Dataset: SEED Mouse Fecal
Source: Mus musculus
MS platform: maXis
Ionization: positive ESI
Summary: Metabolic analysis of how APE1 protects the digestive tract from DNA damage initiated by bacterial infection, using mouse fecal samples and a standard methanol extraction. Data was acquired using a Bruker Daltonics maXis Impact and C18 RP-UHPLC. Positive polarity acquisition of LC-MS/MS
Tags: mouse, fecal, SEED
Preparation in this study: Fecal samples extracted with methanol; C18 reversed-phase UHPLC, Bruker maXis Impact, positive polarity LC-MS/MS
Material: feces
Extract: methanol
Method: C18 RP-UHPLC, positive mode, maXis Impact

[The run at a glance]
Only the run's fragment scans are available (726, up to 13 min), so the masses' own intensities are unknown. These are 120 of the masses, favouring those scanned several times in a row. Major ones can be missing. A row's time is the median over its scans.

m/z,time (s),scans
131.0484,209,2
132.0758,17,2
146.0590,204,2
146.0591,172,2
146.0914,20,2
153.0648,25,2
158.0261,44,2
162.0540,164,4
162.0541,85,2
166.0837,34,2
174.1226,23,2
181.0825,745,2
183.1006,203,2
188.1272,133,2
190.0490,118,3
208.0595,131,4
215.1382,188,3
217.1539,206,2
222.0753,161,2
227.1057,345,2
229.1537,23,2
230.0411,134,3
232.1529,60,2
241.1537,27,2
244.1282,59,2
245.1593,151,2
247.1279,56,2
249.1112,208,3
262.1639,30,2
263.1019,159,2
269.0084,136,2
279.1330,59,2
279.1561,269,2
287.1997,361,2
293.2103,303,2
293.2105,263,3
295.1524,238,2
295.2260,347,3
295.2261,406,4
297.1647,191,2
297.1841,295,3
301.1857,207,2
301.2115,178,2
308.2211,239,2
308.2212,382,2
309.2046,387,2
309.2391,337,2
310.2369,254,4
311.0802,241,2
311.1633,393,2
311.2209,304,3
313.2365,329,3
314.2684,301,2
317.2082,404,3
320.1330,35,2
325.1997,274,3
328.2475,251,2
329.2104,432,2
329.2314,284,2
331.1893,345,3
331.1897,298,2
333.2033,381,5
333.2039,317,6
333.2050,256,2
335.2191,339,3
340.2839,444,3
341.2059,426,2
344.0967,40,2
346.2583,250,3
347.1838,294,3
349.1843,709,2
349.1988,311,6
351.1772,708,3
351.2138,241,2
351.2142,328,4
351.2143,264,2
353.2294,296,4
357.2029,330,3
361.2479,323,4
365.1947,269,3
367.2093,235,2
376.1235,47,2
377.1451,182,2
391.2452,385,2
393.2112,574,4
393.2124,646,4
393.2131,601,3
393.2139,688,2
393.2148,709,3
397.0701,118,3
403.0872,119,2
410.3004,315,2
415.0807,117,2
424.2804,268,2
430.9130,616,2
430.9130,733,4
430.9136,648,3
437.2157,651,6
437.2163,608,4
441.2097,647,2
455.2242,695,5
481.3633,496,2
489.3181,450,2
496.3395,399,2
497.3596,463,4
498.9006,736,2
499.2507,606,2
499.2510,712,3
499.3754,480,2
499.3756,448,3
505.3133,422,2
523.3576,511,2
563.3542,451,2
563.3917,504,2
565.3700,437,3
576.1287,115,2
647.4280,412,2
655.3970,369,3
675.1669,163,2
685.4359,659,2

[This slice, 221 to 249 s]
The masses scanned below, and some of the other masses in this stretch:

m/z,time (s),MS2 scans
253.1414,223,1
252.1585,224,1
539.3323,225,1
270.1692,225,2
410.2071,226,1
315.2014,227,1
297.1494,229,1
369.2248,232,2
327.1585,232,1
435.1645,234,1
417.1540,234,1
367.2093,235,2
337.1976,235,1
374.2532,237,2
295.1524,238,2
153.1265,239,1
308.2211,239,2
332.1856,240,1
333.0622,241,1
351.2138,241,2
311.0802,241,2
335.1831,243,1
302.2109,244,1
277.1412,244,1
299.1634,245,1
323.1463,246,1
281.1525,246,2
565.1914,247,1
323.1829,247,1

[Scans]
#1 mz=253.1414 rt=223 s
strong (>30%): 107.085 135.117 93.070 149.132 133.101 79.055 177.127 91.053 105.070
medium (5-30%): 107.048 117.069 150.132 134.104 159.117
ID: Tentative composition C12H22NaO4+. The call may need more than this one scan. Confidence 0.67.
Annotated peaks:
  177.127 C12H17O+
  159.117 C12H15+
  149.132 C11H17+
  135.117 C10H15+
  117.069 C9H9+
  107.085 C8H11+
  107.048 C7H7O+
  105.070 C8H9+
  93.070 C7H9+
  91.053 C7H7+
  79.055 C6H7+

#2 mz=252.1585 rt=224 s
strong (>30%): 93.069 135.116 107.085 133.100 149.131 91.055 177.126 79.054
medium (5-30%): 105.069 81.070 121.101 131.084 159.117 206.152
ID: Composition C14H22NO3+; not identified further. Confidence 0.99. Class: Carboxylic acids and derivatives.
Annotated peaks:
  206.152 C13H20NO+ (loss of CH2O2)
  177.126 C12H17O+ (loss of C2H5NO2)
  149.131 C11H17+ (loss of C3H5NO3)
  135.116 C10H15+ (loss of C4H7NO3)
  131.084 C10H11+ (loss of C4H11NO3)
  121.101 C9H13+ (loss of C5H9NO3)
  107.085 C8H11+ (loss of C6H11NO3)
  105.069 C8H9+ (loss of C6H13NO3)
  93.069 C7H9+ (loss of C7H13NO3)
  91.055 C7H7+ (loss of C7H15NO3)
  81.070 C6H9+ (loss of C8H13NO3)
  79.054 C6H7+ (loss of C8H15NO3)

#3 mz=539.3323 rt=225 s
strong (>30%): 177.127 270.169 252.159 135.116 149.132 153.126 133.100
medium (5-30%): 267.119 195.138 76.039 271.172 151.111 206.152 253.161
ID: Composition C28H47N2O8+; not identified further. Confidence 0.97. Class: Carboxylic acids and derivatives.
Annotated peaks:
  270.169 C14H24NO4+
  252.159 C14H22NO3+
  206.152 C13H20NO+
  195.138 C12H19O2+
  177.127 C12H17O+
  153.126 C10H17O+
  151.111 C10H15O+
  149.132 C11H17+
  135.116 C10H15+
  76.039 C2H6NO2+

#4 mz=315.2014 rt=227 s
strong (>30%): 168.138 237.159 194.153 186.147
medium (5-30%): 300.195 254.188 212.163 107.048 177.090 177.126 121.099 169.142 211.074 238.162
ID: Low-mass fragments fit 168.138 C10H18NO+. Tentative formulas, best first: C14H27N4O4+ 0.18. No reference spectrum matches.

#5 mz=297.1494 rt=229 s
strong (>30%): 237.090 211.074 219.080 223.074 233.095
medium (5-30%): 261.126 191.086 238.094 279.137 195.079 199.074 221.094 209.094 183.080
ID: Reads as metal adduct ion. Confidence 0.77.

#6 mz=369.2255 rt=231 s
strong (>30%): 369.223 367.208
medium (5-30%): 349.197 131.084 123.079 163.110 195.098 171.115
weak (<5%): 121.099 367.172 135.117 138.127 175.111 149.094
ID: Tentative composition C20H33O6+.

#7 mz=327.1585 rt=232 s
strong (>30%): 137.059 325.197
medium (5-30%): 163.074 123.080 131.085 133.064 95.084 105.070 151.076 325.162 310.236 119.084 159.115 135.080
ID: Composition C20H23O4+; not identified further. Confidence 1.00.
Annotated peaks:
  163.074 C10H11O2+ (loss of C10H12O2)
  159.115 C12H15+ (loss of C8H8O4)
  137.059 C8H9O2+ (loss of C12H14O2)
  135.080 C9H11O+ (loss of C11H12O3)
  133.064 C9H9O+ (loss of C11H14O3)
  131.085 C10H11+ (loss of C10H12O4)
  123.080 C8H11O+
  119.084 C9H11+
  105.070 C8H9+
  95.084 C7H11+

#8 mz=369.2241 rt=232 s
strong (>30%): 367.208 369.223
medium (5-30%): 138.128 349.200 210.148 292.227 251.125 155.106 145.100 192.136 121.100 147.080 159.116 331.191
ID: Low-mass fragments fit 159.116 C12H15+, 155.106 C9H15O2+, 145.100 C11H13+, 138.128 C9H16N+, 121.100 C9H13+. No confident formula. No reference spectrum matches.

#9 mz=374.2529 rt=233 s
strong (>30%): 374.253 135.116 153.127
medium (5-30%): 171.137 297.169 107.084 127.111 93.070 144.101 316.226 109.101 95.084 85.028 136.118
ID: Ion C19H36NO6+, likely [M+H]+ of C19H35NO6; structure open. Confidence 0.79.
Annotated peaks:
  374.253 C19H36NO6+ precursor
  297.169 C16H25O5+
  171.137 C10H19O2+
  153.127 C10H17O+
  144.101 C7H14NO2+
  135.116 C10H15+
  127.111 C8H15O+
  109.101 C8H13+
  107.084 C8H11+
  95.084 C7H11+
  93.070 C7H9+
  85.028 C4H5O2+
Possible structures for C19H35NO6 [M+H]+ (probability):
  0.12 CCCCCC(O)C1CCC(CC(=O)OC(CC(=O)[O-])C[N+](C)(C)C)O1 (in silico)
  0.88 none of these

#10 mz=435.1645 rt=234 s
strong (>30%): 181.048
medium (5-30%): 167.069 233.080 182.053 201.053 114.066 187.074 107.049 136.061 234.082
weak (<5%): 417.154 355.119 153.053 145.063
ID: Ion C22H27O9+, likely [M+H]+ of C22H26O9; structure open. Confidence 0.94. Class: Furanoid lignans.
Annotated peaks:
  417.154 C22H25O8+ (loss of H2O)
  233.080 C13H13O4+
  201.053 C12H9O3+
  187.074 C12H11O2+
  181.048 C9H9O4+
  167.069 C9H11O3+
  153.053 C8H9O3+
  145.063 C10H9O+
  107.049 C7H7O+
Possible structures for C22H26O9 [M+H]+ (probability):
  0.45 Ciwujiatone, COc1cc(C(=O)C2COC(c3cc(OC)c(O)c(OC)c3)C2CO)cc(OC)c1O
  0.03 COc1cc(C2OCC3C2COC3(O)c2cc(OC)c(O)c(OC)c2)cc(OC)c1O (in silico)
  0.52 none of these

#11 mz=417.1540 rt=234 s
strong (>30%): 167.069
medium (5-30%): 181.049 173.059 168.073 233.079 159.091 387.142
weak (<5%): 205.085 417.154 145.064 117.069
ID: Comes out with scan 10, and the two masses fit one molecule, C22H26O9, as [M+H]+ there and [M+H-H2O]+ here. So this ion is probably C22H25O8+.
Annotated peaks:
  417.154 C22H25O8+ precursor
  387.142 C21H23O7+ (loss of CH2O)
  233.079 C13H13O4+ (loss of C9H12O4)
  205.085 C12H13O3+
  181.049 C9H9O4+
  173.059 C11H9O2+
  167.069 C9H11O3+
  145.064 C10H9O+
Possible structures for C22H26O9 [M+H-H2O]+ (probability):
  0.34 Ciwujiatone, COc1cc(C(=O)C2COC(c3cc(OC)c(O)c(OC)c3)C2CO)cc(OC)c1O
  0.66 none of these

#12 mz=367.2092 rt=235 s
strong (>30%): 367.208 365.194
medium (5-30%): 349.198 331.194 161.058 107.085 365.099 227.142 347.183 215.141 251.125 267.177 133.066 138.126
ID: Tentative composition C20H31O6+.

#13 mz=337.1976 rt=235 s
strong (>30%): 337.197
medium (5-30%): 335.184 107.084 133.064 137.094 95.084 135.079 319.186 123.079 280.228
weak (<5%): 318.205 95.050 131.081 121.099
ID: Precursor loses H2O to 319.186. Low-mass fragments fit 107.084 C8H11+, 95.084 C7H11+. No confident formula. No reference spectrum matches.

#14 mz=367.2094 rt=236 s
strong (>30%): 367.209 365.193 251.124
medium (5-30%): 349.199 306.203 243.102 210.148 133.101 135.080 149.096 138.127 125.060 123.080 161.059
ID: Tentative composition C20H31O6+.

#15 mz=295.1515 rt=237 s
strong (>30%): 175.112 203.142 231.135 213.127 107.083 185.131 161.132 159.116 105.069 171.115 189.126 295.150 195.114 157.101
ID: Ion C16H23O5+, likely [M+H]+ of C16H22O5; structure open. A better scan would help confirm this. Confidence 0.75.
Annotated peaks:
  295.150 C16H23O5+ precursor
  231.135 C15H19O2+ (loss of CH2O2 + H2O)
  213.127 C15H17O+
  203.142 C14H19O+ (loss of C2H4O4)
  189.126 C13H17O+ (loss of C3H6O4)
  185.131 C14H17+ (loss of C2H6O5)
  175.112 C12H15O+ (loss of C4H8O4)
  171.115 C13H15+ (loss of C3H8O5)
  161.132 C12H17+ (loss of C4H6O5)
  159.116 C12H15+ (loss of C4H8O5)
  157.101 C12H13+ (loss of C4H10O5)
  105.069 C8H9+ (loss of C8H14O5)

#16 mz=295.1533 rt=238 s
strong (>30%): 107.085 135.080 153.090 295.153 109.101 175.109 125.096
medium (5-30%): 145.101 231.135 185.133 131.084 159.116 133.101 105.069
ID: Ion C16H23O5+, likely [M+H]+ of C16H22O5; structure open. Confidence 0.84.
Annotated peaks:
  295.153 C16H23O5+ precursor
  159.116 C12H15+ (loss of C4H8O5)
  153.090 C9H13O2+ (loss of C7H10O3)
  145.101 C11H13+ (loss of C5H10O5)
  135.080 C9H11O+ (loss of C7H12O4)
  131.084 C10H11+ (loss of C6H12O5)
  125.096 C8H13O+ (loss of C8H10O4)
  109.101 C8H13+ (loss of C8H10O5)
  107.085 C8H11+ (loss of C8H12O5)
  105.069 C8H9+ (loss of C8H14O5)

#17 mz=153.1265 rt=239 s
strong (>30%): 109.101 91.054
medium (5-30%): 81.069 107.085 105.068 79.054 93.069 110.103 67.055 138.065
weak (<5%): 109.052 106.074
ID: Composition C10H17O+; not identified further. Confidence 0.99.
Annotated peaks:
  109.101 C8H13+ (loss of C2H4O)
  107.085 C8H11+ (loss of C2H6O)
  105.068 C8H9+
  93.069 C7H9+ (loss of C3H8O)
  91.054 C7H7+
  81.069 C6H9+ (loss of C4H8O)
  79.054 C6H7+ (loss of C4H10O)
Possible structures for C10H16O [M+H]+ (probability):
  0.14 alpha-Campholenal, CC1=CCC(CC=O)C1(C)C
  0.04 2-(3-propan-2-ylcyclopent-3-en-1-yl)acetaldehyde, CC(C)C1=CCC(CC=O)C1
  0.82 none of these

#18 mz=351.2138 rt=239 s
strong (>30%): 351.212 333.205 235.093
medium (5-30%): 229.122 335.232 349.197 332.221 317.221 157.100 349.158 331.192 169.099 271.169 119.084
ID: Low-mass fragments fit 157.100 C12H13+. No confident formula. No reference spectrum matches.

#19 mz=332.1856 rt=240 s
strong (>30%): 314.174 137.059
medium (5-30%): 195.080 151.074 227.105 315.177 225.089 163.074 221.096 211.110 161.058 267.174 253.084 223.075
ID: Tentative composition C19H26NO4+. Confidence 0.80.
Annotated peaks:
  314.174 C19H24NO3+ (loss of H2O)
  227.105 C15H15O2+ (loss of C4H11NO2)
  211.110 C15H15O+ (loss of C4H11NO3)
  163.074 C10H11O2+ (loss of C9H15NO2)
  161.058 C10H9O2+ (loss of C9H17NO2)
  151.074 C9H11O2+ (loss of C10H15NO2)
  137.059 C8H9O2+ (loss of C11H17NO2)

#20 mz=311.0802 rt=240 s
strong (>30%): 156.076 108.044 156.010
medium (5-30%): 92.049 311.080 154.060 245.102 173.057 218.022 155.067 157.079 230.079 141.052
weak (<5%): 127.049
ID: Likely Sulfadimethoxine, COc1cc(NS(=O)(=O)c2ccc(N)cc2)nc(OC)n1 (C12H14N4O4S, [M+H]+). Confidence 0.79. Class: Benzene and substituted derivatives.
Annotated peaks:
  311.080 C12H15N4O4S+ precursor
  245.102 C12H13N4O2+ (loss of H2O2S)
  218.022 C6H8N3O4S+ from *S(=O)(=O)Nc1cc(OC)nc(OC)n1
  156.076 C6H10N3O2+ from *Nc1cc(OC)nc(OC)n1
  156.010 C6H6NO2S+ from *S(=O)(=O)c1ccc(N)cc1
  154.060 C6H8N3O2+ from *Nc1cc(OC)nc(OC)n1
  127.049 C5H7N2O2+ (loss of C7H8N2O2S)
  108.044 C6H6NO+
  92.049 C6H6N+ from *c1ccc(N)cc1
Possible structures for C12H14N4O4S [M+H]+ (probability):
  0.79 Sulfadimethoxine, COc1cc(NS(=O)(=O)c2ccc(N)cc2)nc(OC)n1
  0.09 sulphamoprine, COc1cc(OC)nc(NS(=O)(=O)c2ccc(N)cc2)n1
  0.05 Sulfadoxine, COc1ncnc(NS(=O)(=O)c2ccc(N)cc2)c1OC
  0.07 none of these

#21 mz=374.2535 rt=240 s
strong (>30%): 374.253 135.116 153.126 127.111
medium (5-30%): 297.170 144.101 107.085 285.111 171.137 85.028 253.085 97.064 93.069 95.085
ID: Ion C19H36NO6+, likely [M+H]+ of C19H35NO6; structure open. Confidence 0.78.
Annotated peaks:
  374.253 C19H36NO6+ precursor
  297.170 C16H25O5+
  171.137 C10H19O2+
  153.126 C10H17O+
  144.101 C7H14NO2+
  135.116 C10H15+
  127.111 C8H15O+
  107.085 C8H11+
  97.064 C6H9O+
  95.085 C7H11+
  93.069 C7H9+
  85.028 C4H5O2+
Possible structures for C19H35NO6 [M+H]+ (probability):
  0.12 CCCCCC(O)C1CCC(CC(=O)OC(CC(=O)[O-])C[N+](C)(C)C)O1 (in silico)
  0.88 none of these

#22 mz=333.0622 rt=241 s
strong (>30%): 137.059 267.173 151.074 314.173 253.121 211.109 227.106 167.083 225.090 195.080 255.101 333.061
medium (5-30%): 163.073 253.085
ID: Elutes with scan 20, and together they fit one molecule, C12H14N4O4S, as [M+H]+ there and [M+Na]+ here. That would make the ion C12H14N4NaO4S+.

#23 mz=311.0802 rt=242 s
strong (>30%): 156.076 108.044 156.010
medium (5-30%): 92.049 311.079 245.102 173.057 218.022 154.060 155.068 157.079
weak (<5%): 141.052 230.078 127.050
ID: Likely Sulfadimethoxine, COc1cc(NS(=O)(=O)c2ccc(N)cc2)nc(OC)n1 (C12H14N4O4S, [M+H]+). Confidence 0.78. Class: Benzene and substituted derivatives.
Annotated peaks:
  311.079 C12H15N4O4S+ precursor
  245.102 C12H13N4O2+ (loss of H2O2S)
  218.022 C6H8N3O4S+ from *S(=O)(=O)Nc1cc(OC)nc(OC)n1
  173.057 C9H7N3O+•
  156.076 C6H10N3O2+ from *Nc1cc(OC)nc(OC)n1
  156.010 C6H6NO2S+ from *S(=O)(=O)c1ccc(N)cc1
  154.060 C6H8N3O2+ from *Nc1cc(OC)nc(OC)n1
  108.044 C6H6NO+
  92.049 C6H6N+ from *c1ccc(N)cc1
Possible structures for C12H14N4O4S [M+H]+ (probability):
  0.78 Sulfadimethoxine, COc1cc(NS(=O)(=O)c2ccc(N)cc2)nc(OC)n1
  0.09 sulphamoprine, COc1cc(OC)nc(NS(=O)(=O)c2ccc(N)cc2)n1
  0.05 Sulfadoxine, COc1ncnc(NS(=O)(=O)c2ccc(N)cc2)c1OC
  0.08 none of these

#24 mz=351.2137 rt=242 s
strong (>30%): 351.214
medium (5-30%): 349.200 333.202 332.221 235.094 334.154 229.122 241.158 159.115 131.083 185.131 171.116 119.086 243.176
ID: Tentative composition C20H31O5+. The call may need more than this one scan.

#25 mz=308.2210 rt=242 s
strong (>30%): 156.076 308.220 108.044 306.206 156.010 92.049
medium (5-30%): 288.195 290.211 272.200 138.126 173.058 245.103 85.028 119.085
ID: Tentative composition C18H30NO3+.

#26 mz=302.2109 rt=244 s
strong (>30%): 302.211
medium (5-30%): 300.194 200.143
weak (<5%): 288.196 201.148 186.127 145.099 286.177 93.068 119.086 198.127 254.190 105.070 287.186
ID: Tentative composition C19H28NO2+.

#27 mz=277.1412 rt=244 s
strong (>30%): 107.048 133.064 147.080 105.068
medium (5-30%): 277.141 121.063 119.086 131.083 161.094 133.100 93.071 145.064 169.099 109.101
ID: Precursor loses C6H10O4 to 131.083. Low-mass fragments fit 119.086 C9H11+, 109.101 C8H13+, 105.068 C8H9+. No confident formula. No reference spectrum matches.

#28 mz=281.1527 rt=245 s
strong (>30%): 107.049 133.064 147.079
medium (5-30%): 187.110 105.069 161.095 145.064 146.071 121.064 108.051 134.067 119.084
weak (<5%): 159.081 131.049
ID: Composition C19H21O2+; not identified further. Confidence 0.98.
Annotated peaks:
  187.110 C13H15O+ (loss of C6H6O)
  161.095 C11H13O+ (loss of C8H8O)
  147.079 C10H11O+ (loss of C9H10O)
  145.064 C10H9O+ (loss of C9H12O)
  133.064 C9H9O+ (loss of C10H12O)
  121.064 C8H9O+ (loss of C11H12O)
  107.049 C7H7O+ (loss of C12H14O)
  105.069 C8H9+ (loss of C11H12O2)

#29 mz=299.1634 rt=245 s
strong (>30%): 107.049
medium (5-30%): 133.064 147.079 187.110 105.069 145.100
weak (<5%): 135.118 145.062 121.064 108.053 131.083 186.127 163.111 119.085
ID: Composition C19H23O3+; not identified further. Confidence 1.00.
Annotated peaks:
  187.110 C13H15O+ (loss of C6H8O2)
  147.079 C10H11O+ (loss of C9H12O2)
  145.100 C11H13+ (loss of C8H10O3)
  133.064 C9H9O+ (loss of C10H14O2)
  121.064 C8H9O+ (loss of C11H14O2)
  107.049 C7H7O+ (loss of C12H16O2)
  105.069 C8H9+ (loss of C11H14O3)

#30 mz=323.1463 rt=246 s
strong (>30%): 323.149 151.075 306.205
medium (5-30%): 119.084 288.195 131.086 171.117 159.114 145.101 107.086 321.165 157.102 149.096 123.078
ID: Low-mass fragments fit 151.075 C9H11O2+, 149.096 C10H13O+, 145.101 C11H13+, 131.086 C10H11+, 119.084 C9H11+. No confident formula. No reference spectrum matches.

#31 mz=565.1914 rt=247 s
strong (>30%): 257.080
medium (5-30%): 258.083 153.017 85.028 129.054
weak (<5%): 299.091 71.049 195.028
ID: [M+H]+ of C27H32O13; a weak lead is CC1OC(OCC2OC(Oc3cc(O)c4c(c3)OC(c3ccccc3)CC4=O)C(O)C(O)C2O)C(O)C(O)C1O or something close to it. Confidence 0.52. Class: Flavonoids.
Annotated peaks:
  257.080 C15H13O4+
  153.017 C7H5O4+
  129.054 C6H9O3+
  85.028 C4H5O2+
Possible structures for C27H32O13 [M+H]+ (probability):
  0.24 CC1OC(OCC2OC(Oc3cc(O)c4c(c3)OC(c3ccccc3)CC4=O)C(O)C(O)C2O)C(O)C(O)C1O
  0.17 Pinocembrin 7-rhamnosylglucoside, CC1OC(OC2C(Oc3cc(O)c4c(c3)OC(c3ccccc3)CC4=O)OC(CO)C(O)C2O)C(O)C(O)C1O
  0.04 CC1OC(OC2C(O)C(CO)OC(Oc3cc(O)c4c(c3)OC(c3ccccc3)CC4=O)C2O)C(O)C(O)C1O
  0.55 none of these

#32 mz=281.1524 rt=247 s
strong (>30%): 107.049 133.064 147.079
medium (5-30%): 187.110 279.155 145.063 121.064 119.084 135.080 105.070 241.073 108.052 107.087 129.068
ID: Composition C19H21O2+; not identified further. Confidence 0.98.
Annotated peaks:
  187.110 C13H15O+ (loss of C6H6O)
  147.079 C10H11O+ (loss of C9H10O)
  135.080 C9H11O+ (loss of C10H10O)
  133.064 C9H9O+ (loss of C10H12O)
  121.064 C8H9O+ (loss of C11H12O)
  107.049 C7H7O+ (loss of C12H14O)
  105.070 C8H9+ (loss of C11H12O2)

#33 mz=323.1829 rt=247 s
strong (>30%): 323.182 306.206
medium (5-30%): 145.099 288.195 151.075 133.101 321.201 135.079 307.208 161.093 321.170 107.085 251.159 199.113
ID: Low-mass fragments fit 107.085 C8H11+. No confident formula. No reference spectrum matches.

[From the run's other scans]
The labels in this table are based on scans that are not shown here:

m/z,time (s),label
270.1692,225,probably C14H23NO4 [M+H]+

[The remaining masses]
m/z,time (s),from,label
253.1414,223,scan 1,tentatively C12H22NaO4+
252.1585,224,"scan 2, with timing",probably [M+H-H2O]+ of the molecule that gives 270.1692 (C14H23NO4)
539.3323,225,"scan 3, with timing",probably [2M+H]+ of the molecule that gives 270.1692 (C14H23NO4)
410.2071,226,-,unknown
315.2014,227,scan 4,unknown
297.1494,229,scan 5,probably a metal adduct ion
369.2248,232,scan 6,tentatively C20H33O6+
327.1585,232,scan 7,C20H23O4+
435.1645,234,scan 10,probably C22H26O9 [M+H]+
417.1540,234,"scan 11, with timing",probably [M+H-H2O]+ of the molecule that gives 435.1645 (C22H26O9)
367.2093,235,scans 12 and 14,tentatively C20H31O6+
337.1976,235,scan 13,unknown
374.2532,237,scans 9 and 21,probably C19H35NO6 [M+H]+
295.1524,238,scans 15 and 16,probably C16H22O5 [M+H]+
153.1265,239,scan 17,C10H17O+
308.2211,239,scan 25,tentatively C18H30NO3+
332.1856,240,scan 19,tentatively C19H26NO4+
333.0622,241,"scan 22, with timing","probably [M+Na]+ of the molecule that gives 311.0802 (likely Sulfadimethoxine), often an added standard"
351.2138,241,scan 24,tentatively C20H31O5+
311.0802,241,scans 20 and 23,"likely Sulfadimethoxine, C12H14N4O4S [M+H]+, often an added standard"
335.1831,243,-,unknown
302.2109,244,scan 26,tentatively C19H28NO2+
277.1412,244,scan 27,unknown
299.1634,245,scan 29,C19H23O3+
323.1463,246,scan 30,unknown
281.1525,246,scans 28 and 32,C19H21O2+
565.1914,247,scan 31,"tentatively CC1OC(OCC2OC(Oc3cc(O)c4c(c3)OC(c3ccccc3)CC4=O)C(O)C(O)C2O)C(O)C(O)C1O or an isomer, C27H32O13 [M+H]+"
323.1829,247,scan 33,unknown

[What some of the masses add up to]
- At 225 s, 3 masses probably come from one molecule, C14H23NO4: 270.1692 [M+H]+, 252.1585 [M+H-H2O]+ and 539.3323 [2M+H]+.
- At 234 s, 2 masses probably come from one molecule, C22H26O9: 435.1645 [M+H]+ and 417.1540 [M+H-H2O]+.
- At 241 s, 2 masses probably come from one molecule, likely Sulfadimethoxine (C12H14N4O4S), often an added standard: 311.0802 [M+H]+ and 333.0622 [M+Na]+.